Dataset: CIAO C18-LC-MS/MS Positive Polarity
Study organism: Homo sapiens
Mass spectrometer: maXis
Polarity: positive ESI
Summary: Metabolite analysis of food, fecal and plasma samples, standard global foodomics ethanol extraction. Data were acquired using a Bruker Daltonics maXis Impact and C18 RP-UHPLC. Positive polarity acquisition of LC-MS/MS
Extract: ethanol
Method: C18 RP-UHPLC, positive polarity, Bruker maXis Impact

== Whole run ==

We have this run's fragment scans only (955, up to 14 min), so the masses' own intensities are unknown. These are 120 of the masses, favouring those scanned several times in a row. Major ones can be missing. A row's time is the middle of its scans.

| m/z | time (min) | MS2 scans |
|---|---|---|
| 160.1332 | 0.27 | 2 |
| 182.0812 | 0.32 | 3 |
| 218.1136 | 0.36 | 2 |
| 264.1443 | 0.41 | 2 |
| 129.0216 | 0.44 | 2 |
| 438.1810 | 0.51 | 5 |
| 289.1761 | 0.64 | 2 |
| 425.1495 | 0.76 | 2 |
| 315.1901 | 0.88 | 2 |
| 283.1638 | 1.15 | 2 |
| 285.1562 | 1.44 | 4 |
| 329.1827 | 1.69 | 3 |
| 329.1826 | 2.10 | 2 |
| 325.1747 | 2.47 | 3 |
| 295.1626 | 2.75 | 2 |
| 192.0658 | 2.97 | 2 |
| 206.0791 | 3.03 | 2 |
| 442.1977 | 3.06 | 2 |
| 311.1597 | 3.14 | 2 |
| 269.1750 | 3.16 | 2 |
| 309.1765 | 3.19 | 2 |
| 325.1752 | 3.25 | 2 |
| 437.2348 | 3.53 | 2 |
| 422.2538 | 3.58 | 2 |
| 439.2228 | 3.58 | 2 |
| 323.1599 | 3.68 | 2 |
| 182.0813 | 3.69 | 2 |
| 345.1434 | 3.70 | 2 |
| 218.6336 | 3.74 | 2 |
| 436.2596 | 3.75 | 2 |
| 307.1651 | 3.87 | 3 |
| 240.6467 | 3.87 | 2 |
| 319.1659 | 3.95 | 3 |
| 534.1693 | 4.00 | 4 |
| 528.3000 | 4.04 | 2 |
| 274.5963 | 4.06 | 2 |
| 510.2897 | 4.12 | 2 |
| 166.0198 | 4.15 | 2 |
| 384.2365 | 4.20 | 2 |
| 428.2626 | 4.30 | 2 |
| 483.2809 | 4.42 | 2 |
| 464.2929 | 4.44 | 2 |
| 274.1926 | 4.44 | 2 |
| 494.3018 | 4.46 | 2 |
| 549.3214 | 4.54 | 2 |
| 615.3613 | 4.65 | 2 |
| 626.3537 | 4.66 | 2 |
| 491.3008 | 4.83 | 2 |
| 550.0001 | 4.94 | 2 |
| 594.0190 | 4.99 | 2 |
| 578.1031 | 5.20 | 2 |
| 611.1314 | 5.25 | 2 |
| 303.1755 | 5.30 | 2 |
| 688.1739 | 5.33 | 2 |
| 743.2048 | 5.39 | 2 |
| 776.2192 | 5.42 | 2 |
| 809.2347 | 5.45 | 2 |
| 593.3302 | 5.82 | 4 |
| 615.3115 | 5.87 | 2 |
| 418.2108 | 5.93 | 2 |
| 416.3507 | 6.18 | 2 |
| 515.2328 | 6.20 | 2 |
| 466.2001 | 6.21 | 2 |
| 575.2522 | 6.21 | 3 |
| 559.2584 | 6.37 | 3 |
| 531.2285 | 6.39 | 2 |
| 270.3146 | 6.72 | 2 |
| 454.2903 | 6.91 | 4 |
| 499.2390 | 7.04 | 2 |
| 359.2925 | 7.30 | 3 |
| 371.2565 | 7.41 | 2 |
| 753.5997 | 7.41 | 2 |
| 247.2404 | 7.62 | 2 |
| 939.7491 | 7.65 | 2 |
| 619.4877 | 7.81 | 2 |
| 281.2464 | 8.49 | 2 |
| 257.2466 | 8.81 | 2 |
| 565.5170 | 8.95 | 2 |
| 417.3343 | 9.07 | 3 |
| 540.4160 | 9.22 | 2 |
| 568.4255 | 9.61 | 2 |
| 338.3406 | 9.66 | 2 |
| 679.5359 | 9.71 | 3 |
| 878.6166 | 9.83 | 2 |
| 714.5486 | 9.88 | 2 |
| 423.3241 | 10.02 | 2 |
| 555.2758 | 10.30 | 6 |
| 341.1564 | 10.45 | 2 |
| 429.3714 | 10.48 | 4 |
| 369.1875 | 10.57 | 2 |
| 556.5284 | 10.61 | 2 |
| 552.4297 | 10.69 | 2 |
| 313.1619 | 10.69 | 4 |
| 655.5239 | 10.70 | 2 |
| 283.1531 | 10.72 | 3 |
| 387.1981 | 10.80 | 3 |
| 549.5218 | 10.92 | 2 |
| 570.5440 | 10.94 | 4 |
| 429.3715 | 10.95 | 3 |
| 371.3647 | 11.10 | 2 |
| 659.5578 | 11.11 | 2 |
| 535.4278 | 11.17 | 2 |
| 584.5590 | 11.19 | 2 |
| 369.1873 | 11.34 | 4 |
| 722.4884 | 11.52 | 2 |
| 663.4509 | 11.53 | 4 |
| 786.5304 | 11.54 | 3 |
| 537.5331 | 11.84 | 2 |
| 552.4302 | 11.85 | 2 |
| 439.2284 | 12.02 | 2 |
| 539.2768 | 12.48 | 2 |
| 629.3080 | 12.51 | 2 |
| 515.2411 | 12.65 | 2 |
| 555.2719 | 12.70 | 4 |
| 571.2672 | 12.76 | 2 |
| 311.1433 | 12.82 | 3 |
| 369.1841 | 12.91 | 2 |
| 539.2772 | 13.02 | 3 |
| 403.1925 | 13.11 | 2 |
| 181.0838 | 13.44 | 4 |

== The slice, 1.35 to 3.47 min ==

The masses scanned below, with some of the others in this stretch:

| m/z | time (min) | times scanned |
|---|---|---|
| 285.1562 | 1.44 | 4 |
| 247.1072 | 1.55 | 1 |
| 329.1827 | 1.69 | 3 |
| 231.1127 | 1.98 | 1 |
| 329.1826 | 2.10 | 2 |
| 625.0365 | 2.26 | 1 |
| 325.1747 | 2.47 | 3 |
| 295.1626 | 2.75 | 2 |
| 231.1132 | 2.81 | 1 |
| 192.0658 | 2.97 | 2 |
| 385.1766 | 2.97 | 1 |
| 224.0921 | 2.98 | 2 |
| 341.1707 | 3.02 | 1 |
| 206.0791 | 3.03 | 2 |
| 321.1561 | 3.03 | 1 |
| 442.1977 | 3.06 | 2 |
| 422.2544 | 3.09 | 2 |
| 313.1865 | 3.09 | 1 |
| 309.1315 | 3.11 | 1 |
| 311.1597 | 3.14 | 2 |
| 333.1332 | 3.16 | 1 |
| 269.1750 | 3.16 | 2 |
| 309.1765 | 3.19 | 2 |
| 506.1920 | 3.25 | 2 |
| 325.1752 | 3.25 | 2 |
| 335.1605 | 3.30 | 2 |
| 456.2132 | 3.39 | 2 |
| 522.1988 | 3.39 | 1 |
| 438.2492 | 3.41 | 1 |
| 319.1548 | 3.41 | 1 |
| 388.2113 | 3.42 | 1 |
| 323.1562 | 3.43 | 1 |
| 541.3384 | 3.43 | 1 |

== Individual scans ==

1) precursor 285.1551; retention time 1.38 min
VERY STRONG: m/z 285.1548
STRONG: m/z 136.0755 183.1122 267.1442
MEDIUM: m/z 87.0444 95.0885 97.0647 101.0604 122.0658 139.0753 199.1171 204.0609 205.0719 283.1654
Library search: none. Formula candidates: C12H21N4O4+, score 0.21. Neutral losses: H2O to 267.1442. Fragments with one fitting formula: 136.0755 C8H10NO+.

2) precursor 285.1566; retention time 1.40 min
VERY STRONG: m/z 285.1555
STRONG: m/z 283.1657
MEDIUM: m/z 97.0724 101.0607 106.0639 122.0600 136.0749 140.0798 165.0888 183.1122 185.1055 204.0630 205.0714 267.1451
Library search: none. No formula scored well. Neutral losses: H2O to 267.1451. Fragments with one fitting formula: 122.0600 C7H8NO+.

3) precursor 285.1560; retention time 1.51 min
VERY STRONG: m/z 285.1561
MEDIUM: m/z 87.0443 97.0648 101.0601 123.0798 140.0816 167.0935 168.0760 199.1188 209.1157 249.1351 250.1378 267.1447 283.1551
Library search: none. Formula candidates: C15H22N2NaO2+, score 0.09. Neutral losses: H2O to 267.1447, 2 H2O to 249.1351. Fragments with one fitting formula: 101.0601 C5H9O2+, 97.0648 C6H9O+, 87.0443 C4H7O2+.

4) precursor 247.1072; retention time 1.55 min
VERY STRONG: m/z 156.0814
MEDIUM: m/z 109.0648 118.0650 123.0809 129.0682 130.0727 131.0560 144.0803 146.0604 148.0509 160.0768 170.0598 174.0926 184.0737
Likely formula C13H14N2O3 ([M+H]+, ion C13H15N2O3+).

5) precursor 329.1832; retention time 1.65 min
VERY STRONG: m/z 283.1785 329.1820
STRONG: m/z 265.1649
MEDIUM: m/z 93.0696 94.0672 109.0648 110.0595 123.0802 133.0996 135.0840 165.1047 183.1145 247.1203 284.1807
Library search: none. Formula candidates: C19H25N2O3+, score 0.77. If right, neutral C19H24N2O3, [M+H]+. Assuming C19H25N2O3+: peaks explained: 283.1785 C18H23N2O+, 110.0595 C6H8NO+, 109.0648 C7H9O+, 93.0696 C7H9+. Neutral losses: CH2O2 to 283.1785.

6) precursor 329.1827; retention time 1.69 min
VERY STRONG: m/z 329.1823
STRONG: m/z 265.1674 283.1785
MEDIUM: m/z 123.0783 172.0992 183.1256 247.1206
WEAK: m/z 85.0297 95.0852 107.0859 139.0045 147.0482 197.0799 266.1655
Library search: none. No formula scored well. Neutral losses: CH2O2 to 283.1785, CH2O2 + H2O to 265.1674, C6H10O4 to 183.1256. Fragments with one fitting formula: 107.0859 C8H11+, 95.0852 C7H11+.

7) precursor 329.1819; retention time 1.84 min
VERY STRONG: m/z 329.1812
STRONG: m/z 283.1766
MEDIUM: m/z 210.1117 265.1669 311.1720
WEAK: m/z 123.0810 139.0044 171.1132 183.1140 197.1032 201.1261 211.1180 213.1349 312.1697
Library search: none. Formula candidates: C17H26N2NaO3+, score 0.12. Neutral losses: H2O to 311.1720, CH2O2 to 283.1766, CH2O2 + H2O to 265.1669.

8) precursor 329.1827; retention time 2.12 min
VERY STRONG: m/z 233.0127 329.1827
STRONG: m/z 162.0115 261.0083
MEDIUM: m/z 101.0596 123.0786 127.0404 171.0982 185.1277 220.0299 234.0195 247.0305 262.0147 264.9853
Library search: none. No formula scored well.

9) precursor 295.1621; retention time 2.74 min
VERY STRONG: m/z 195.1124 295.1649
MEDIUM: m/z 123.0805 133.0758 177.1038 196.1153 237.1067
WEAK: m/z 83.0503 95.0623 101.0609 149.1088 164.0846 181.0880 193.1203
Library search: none. No formula scored well.

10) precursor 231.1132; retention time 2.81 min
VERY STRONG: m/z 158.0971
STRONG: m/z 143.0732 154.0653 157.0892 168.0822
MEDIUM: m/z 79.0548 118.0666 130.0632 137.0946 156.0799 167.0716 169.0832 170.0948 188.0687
Ion formula C13H15N2O2+; adduct and structure open.

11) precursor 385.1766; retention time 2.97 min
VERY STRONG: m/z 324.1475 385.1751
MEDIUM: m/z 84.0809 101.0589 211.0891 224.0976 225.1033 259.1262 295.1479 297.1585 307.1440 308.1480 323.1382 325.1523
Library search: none. No formula scored well. Fragments with one fitting formula: 84.0809 C5H10N+.

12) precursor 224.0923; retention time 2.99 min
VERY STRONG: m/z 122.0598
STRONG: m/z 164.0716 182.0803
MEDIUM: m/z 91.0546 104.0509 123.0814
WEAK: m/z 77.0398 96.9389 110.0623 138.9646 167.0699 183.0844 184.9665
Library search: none. No formula scored well. Neutral losses: C2H4O2 to 164.0716. Fragments with one fitting formula: 91.0546 C7H7+.

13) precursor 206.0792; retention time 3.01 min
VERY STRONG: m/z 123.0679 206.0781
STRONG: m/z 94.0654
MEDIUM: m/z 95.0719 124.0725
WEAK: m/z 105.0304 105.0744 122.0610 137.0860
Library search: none. Formula candidates: C11H12NO3+, score 0.39. Fragments with one fitting formula: 94.0654 C6H8N+.

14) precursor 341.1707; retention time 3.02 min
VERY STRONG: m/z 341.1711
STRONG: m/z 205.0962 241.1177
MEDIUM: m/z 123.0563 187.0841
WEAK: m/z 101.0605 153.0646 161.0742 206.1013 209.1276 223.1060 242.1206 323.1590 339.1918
Likely formula C16H24N2O6 ([M+H]+, ion C16H25N2O6+).
Peaks:
- 341.1711: precursor
- 323.1590: C16H23N2O5+ (loss of H2O)
- 241.1177: C11H17N2O4+ (loss of C5H8O2)
- 223.1060: C11H15N2O3+ (loss of C5H10O3)
- 209.1276: C11H17N2O2+ (loss of C5H8O4)
- 205.0962: C11H13N2O2+ (loss of C5H12O4)
- 153.0646: C7H9N2O2+ (loss of C9H16O4)

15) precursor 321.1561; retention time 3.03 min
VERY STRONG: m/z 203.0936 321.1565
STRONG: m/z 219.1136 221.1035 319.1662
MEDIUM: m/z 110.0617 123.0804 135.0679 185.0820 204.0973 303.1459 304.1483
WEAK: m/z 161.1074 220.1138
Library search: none. No formula scored well. Neutral losses: H2O to 303.1459.

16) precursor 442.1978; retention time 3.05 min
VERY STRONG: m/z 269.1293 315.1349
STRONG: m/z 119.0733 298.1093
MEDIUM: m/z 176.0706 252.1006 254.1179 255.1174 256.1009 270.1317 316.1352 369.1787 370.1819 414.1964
Likely formula C23H27N3O6 ([M+H]+, ion C23H28N3O6+). Likely class: Carboxylic acids and derivatives.
Chance of each structure for C23H27N3O6 [M+H]+:
- CC(C)C1NC(=O)C(N)Cc2ccc(O)c(c2)Oc2ccc(cc2)CC(C(=O)O)NC1=O (in silico), p=0.17
- other, p=0.83
Peaks:
- 369.1787: C21H25N2O4+ (loss of C2H3NO2)
- 298.1093: C20H14N2O+•
- 269.1293: C16H17N2O2+ (loss of C7H11NO4)
- 255.1174: C20H15+
- 254.1179: C16H16NO2+ (loss of C7H12N2O4)
- 252.1006: C16H14NO2+ (loss of C7H14N2O4)
- 176.0706: C10H10NO2+
- 119.0733: C8H9N+•

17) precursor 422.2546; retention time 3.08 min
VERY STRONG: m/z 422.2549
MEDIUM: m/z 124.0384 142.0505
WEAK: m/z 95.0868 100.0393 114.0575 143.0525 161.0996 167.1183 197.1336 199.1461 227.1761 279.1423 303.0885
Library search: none. No formula scored well. Fragments with one fitting formula: 167.1183 C9H15N2O+, 100.0393 C4H6NO2+.

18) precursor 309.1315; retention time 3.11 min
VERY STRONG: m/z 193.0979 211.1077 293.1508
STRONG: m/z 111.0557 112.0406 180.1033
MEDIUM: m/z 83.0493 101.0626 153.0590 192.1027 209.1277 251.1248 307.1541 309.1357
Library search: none. No formula scored well. Fragments with one fitting formula: 111.0557 C5H7N2O+, 83.0493 C5H7O+.

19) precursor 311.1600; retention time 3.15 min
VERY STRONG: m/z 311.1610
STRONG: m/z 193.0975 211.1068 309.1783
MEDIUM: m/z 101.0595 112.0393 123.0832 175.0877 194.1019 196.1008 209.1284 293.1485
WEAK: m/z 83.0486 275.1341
Ion formula probably C15H23N2O5+.
Peaks:
- 311.1610: precursor
- 293.1485: C15H21N2O4+ (loss of H2O)
- 211.1068: C10H15N2O3+ (loss of C5H8O2)
- 209.1284: C11H17N2O2+ (loss of C4H6O3)
- 193.0975: C10H13N2O2+ (loss of C5H10O3)
- 112.0393: C5H6NO2+ (loss of C10H17NO3)
- 101.0595: C5H9O2+
- 83.0486: C5H7O+

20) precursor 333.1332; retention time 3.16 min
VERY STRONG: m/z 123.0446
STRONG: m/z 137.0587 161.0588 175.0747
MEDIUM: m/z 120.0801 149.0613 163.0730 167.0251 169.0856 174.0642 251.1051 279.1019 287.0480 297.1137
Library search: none. No formula scored well. Neutral losses: 2 H2O to 297.1137. Fragments with one fitting formula: 120.0801 C8H10N+.

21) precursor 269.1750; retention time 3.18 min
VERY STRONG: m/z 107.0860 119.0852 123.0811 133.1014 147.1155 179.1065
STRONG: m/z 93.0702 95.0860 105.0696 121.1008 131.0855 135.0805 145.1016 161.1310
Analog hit: Walleminone | C=C1CC(O)C(O)C(C)C(=O)CC2C1CC2(C)C | [M+H-H2O]+ | delta +34.0055 | +H2O2. That gives C15H25O4+. Treat the relationship as a lead only.
Peaks:
- 179.1065: C11H15O2+ (loss of C4H10O2)
- 161.1310: C12H17+ (loss of C3H8O4)
- 147.1155: C11H15+ (loss of C4H10O4)
- 145.1016: C11H13+
- 135.0805: C9H11O+ (loss of C6H14O3)
- 133.1014: C10H13+ (loss of C5H12O4)
- 131.0855: C10H11+
- 121.1008: C9H13+ (loss of C6H12O4)
- 119.0852: C9H11+ (loss of C6H14O4)
- 107.0860: C8H11+ (loss of C7H14O4)
- 105.0696: C8H9+ (loss of C7H16O4)
- 95.0860: C7H11+ (loss of C8H14O4)
- 93.0702: C7H9+ (loss of C8H16O4)

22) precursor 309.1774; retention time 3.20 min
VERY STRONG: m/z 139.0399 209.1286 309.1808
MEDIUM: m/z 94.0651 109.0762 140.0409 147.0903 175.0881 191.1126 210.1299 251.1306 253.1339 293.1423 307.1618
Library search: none. No formula scored well. Fragments with one fitting formula: 109.0762 C6H9N2+, 94.0651 C6H8N+.

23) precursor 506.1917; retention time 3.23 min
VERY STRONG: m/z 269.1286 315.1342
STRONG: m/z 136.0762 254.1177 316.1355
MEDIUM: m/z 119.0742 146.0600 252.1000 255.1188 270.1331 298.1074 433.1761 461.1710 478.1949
Likely formula C27H27N3O7 ([M+H]+, ion C27H28N3O7+). Likely class: Carboxylic acids and derivatives.
Chance of each structure for C27H27N3O7 [M+H]+:
- NC1Cc2ccc(O)c(c2)Oc2ccc(cc2)CC(C(=O)O)NC(=O)C(Cc2ccc(O)cc2)NC1=O (in silico), p=0.14
- NC1Cc2ccc(cc2)Oc2cc(ccc2O)CC(C(=O)O)N=C(O)C(Cc2ccc(O)cc2)N=C1O (in silico), p=0.03
- other, p=0.83
Peaks:
- 478.1949: C26H28N3O6+ (loss of CO)
- 461.1710: C26H25N2O6+ (loss of CH3NO)
- 433.1761: C25H25N2O5+ (loss of C2H3NO2)
- 315.1342: C17H19N2O4+ (loss of C10H9NO3)
- 298.1074: C17H16NO4+
- 269.1286: C16H17N2O2+
- 254.1177: C16H16NO2+
- 252.1000: C16H14NO2+
- 146.0600: C9H8NO+
- 136.0762: C8H10NO+

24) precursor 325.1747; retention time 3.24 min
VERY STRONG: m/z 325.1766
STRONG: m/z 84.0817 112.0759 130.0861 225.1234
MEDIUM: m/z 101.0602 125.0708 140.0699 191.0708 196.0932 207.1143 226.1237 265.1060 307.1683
Ion formula C16H25N2O5+; adduct and structure open.
Peaks:
- 325.1766: precursor
- 265.1060: C14H17O5+ (loss of C2H8N2)
- 225.1234: C11H17N2O3+ (loss of C5H8O2)
- 191.0708: C11H11O3+ (loss of C5H14N2O2)
- 140.0699: C7H10NO2+ (loss of C9H15NO3)
- 130.0861: C6H12NO2+ (loss of C10H13NO3)
- 125.0708: C6H9N2O+
- 112.0759: C6H10NO+
- 101.0602: C5H9O2+

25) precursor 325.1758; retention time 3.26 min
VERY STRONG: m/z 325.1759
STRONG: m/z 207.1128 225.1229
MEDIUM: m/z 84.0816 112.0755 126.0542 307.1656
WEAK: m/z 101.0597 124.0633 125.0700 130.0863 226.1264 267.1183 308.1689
Ion formula C16H25N2O5+; adduct and structure open. A better scan would help confirm this.
Peaks:
- 325.1759: precursor
- 307.1656: C16H23N2O4+ (loss of H2O)
- 225.1229: C11H17N2O3+ (loss of C5H8O2)
- 207.1128: C11H15N2O2+ (loss of C5H10O3)
- 130.0863: C6H12NO2+ (loss of C10H13NO3)
- 126.0542: C6H8NO2+ (loss of C10H17NO3)
- 125.0700: C6H9N2O+
- 112.0755: C6H10NO+
- 101.0597: C5H9O2+

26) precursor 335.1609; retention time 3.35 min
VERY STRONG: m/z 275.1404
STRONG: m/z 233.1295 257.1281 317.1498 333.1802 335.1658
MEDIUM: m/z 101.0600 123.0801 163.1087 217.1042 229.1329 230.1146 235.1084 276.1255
Ion formula probably C20H24NaO3+.
Chance of each structure for C20H24O3 [M+Na]+:
- trenbolone acetate, CC(=O)OC1CCC2C3CCC4=CC(=O)CCC4=C3C=CC12C, p=0.28
- other, p=0.72
Peaks:
- 317.1498: C20H22NaO2+ (loss of H2O)
- 275.1404: C18H20NaO+ (loss of C2H4O2)
- 235.1084: C15H16NaO+ (loss of C5H8O2)
- 163.1087: C9H16NaO+ (loss of C11H8O2)
- 101.0600: C5H9O2+

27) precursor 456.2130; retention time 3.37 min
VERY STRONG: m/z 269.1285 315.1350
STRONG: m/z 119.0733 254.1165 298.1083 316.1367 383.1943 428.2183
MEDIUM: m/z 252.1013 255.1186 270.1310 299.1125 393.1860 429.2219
Tentatively Renieramide, CC(C)CC1NC(=O)C(N)Cc2ccc(O)c(c2)Oc2ccc(cc2)CC(C(=O)O)NC1=O or a related isomer (C24H29N3O6, [M+H]+). Likely class: Carboxylic acids and derivatives.
Chance of each structure for C24H29N3O6 [M+H]+:
- Renieramide, CC(C)CC1NC(=O)C(N)Cc2ccc(O)c(c2)Oc2ccc(cc2)CC(C(=O)O)NC1=O, p=0.35
- CCC(C)C1NC(=O)C(N)Cc2ccc(O)c(c2)Oc2ccc(cc2)CC(C(=O)O)NC1=O (in silico), p=0.07
- other, p=0.58
Peaks:
- 428.2183: C23H30N3O5+ (loss of CO)
- 383.1943: C22H27N2O4+ (loss of C2H3NO2)
- 315.1350: C22H19O2+
- 298.1083: C17H16NO4+ (loss of C7H14N2O2)
- 269.1285: C16H17N2O2+ (loss of C8H13NO4)
- 254.1165: C16H16NO2+
- 252.1013: C16H14NO2+
- 119.0733: C8H9N+•

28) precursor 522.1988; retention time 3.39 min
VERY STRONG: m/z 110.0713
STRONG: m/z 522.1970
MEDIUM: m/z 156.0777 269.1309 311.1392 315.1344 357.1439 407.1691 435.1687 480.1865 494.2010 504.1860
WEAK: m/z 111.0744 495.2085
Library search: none. Formula candidates: C24H33N3O8P+, score 0.21.

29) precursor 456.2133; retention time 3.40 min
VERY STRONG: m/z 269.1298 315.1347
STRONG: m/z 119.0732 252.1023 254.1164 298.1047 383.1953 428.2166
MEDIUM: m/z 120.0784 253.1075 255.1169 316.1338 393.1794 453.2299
Tentatively Renieramide, CC(C)CC1NC(=O)C(N)Cc2ccc(O)c(c2)Oc2ccc(cc2)CC(C(=O)O)NC1=O or a related isomer (C24H29N3O6, [M+H]+). Likely class: Carboxylic acids and derivatives.
Chance of each structure for C24H29N3O6 [M+H]+:
- Renieramide, CC(C)CC1NC(=O)C(N)Cc2ccc(O)c(c2)Oc2ccc(cc2)CC(C(=O)O)NC1=O, p=0.35
- CCC(C)C1NC(=O)C(N)Cc2ccc(O)c(c2)Oc2ccc(cc2)CC(C(=O)O)NC1=O (in silico), p=0.07
- other, p=0.58
Peaks:
- 428.2166: C23H30N3O5+ (loss of CO)
- 393.1794: C23H25N2O4+ (loss of CH5NO2)
- 383.1953: C22H27N2O4+ (loss of C2H3NO2)
- 316.1338: C21H18NO2+
- 315.1347: C17H19N2O4+ (loss of C7H11NO2)
- 298.1047: C17H16NO4+ (loss of C7H14N2O2)
- 269.1298: C21H17+
- 254.1164: C16H16NO2+
- 252.1023: C16H14NO2+
- 119.0732: C8H9N+•

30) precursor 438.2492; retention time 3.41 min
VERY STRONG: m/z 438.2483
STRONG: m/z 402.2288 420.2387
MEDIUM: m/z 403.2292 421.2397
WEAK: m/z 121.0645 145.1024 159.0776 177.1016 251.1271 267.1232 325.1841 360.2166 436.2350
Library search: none. No formula scored well. Neutral losses: H2O to 420.2387, 2 H2O to 402.2288.

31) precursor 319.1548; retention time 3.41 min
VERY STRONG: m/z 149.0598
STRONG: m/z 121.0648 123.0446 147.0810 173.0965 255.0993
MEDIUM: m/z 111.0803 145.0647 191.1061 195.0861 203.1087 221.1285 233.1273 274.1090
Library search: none. No formula scored well. Neutral losses: C6H10O4 to 173.0965. Fragments with one fitting formula: 121.0648 C8H9O+.

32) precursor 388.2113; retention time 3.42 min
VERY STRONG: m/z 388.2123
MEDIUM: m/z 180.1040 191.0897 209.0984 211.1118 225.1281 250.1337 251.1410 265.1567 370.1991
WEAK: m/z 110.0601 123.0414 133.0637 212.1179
Ion formula probably C22H30NO5+.
Peaks:
- 388.2123: precursor
- 370.1991: C22H28NO4+ (loss of H2O)
- 265.1567: C19H21O+ (loss of C3H9NO4)
- 251.1410: C18H19O+ (loss of C4H11NO4)
- 250.1337: C18H18O+•
- 225.1281: C16H17O+ (loss of C6H13NO4)
- 212.1179: C15H16O+•
- 211.1118: C15H15O+ (loss of C7H15NO4)
- 191.0897: C8H15O5+ (loss of C14H15N)
- 133.0637: C9H9O+
- 110.0601: C6H8NO+

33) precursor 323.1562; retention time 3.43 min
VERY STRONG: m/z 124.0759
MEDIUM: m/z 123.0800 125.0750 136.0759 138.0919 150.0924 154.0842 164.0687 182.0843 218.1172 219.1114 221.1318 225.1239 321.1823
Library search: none. No formula scored well. Fragments with one fitting formula: 136.0759 C8H10NO+, 124.0759 C7H10NO+.

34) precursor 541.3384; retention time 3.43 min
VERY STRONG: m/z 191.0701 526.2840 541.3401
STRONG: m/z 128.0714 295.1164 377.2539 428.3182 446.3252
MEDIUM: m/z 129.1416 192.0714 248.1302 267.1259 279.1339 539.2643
Ion formula probably C30H45N4O5+. A better scan would help confirm this.

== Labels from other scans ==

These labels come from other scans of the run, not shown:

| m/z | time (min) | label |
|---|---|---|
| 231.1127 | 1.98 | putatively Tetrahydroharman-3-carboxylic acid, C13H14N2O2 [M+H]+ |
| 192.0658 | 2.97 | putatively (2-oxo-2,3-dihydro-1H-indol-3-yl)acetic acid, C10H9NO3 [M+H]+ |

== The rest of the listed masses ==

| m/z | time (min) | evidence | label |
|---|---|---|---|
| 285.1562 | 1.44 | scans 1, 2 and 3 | unknown |
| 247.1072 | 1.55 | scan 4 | probably C13H14N2O3 [M+H]+ |
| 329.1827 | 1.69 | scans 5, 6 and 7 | unknown |
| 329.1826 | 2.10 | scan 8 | unknown |
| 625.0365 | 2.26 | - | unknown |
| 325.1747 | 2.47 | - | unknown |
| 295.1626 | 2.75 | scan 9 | unknown |
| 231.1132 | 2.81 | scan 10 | probably C13H15N2O2+ |
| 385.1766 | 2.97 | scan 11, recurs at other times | unknown (perhaps background, or a peak's tail) |
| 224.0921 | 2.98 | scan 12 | unknown |
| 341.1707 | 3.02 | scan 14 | probably C16H24N2O6 [M+H]+ |
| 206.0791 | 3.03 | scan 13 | unknown |
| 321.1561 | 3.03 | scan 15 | unknown |
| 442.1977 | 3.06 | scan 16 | probably C23H27N3O6 [M+H]+ |
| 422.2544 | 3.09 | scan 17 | unknown |
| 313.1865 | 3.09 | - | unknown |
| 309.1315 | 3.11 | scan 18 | unknown |
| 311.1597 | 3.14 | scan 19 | tentatively C15H23N2O5+ |
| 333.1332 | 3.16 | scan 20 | unknown |
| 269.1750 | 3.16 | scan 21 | C15H25O4+ |
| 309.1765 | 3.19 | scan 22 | unknown |
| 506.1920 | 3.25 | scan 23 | probably C27H27N3O7 [M+H]+ |
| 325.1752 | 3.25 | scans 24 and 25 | C16H25N2O5+ |
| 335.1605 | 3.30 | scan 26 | tentatively C20H24NaO3+ |
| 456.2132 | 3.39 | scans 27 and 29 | tentatively Renieramide or an isomer, C24H29N3O6 [M+H]+ |
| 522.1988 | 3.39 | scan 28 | unknown |
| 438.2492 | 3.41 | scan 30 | unknown |
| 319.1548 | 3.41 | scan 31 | unknown |
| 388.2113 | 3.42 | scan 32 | tentatively C22H30NO5+ |
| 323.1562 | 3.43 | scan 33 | unknown |
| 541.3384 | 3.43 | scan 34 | tentatively C30H45N4O5+ |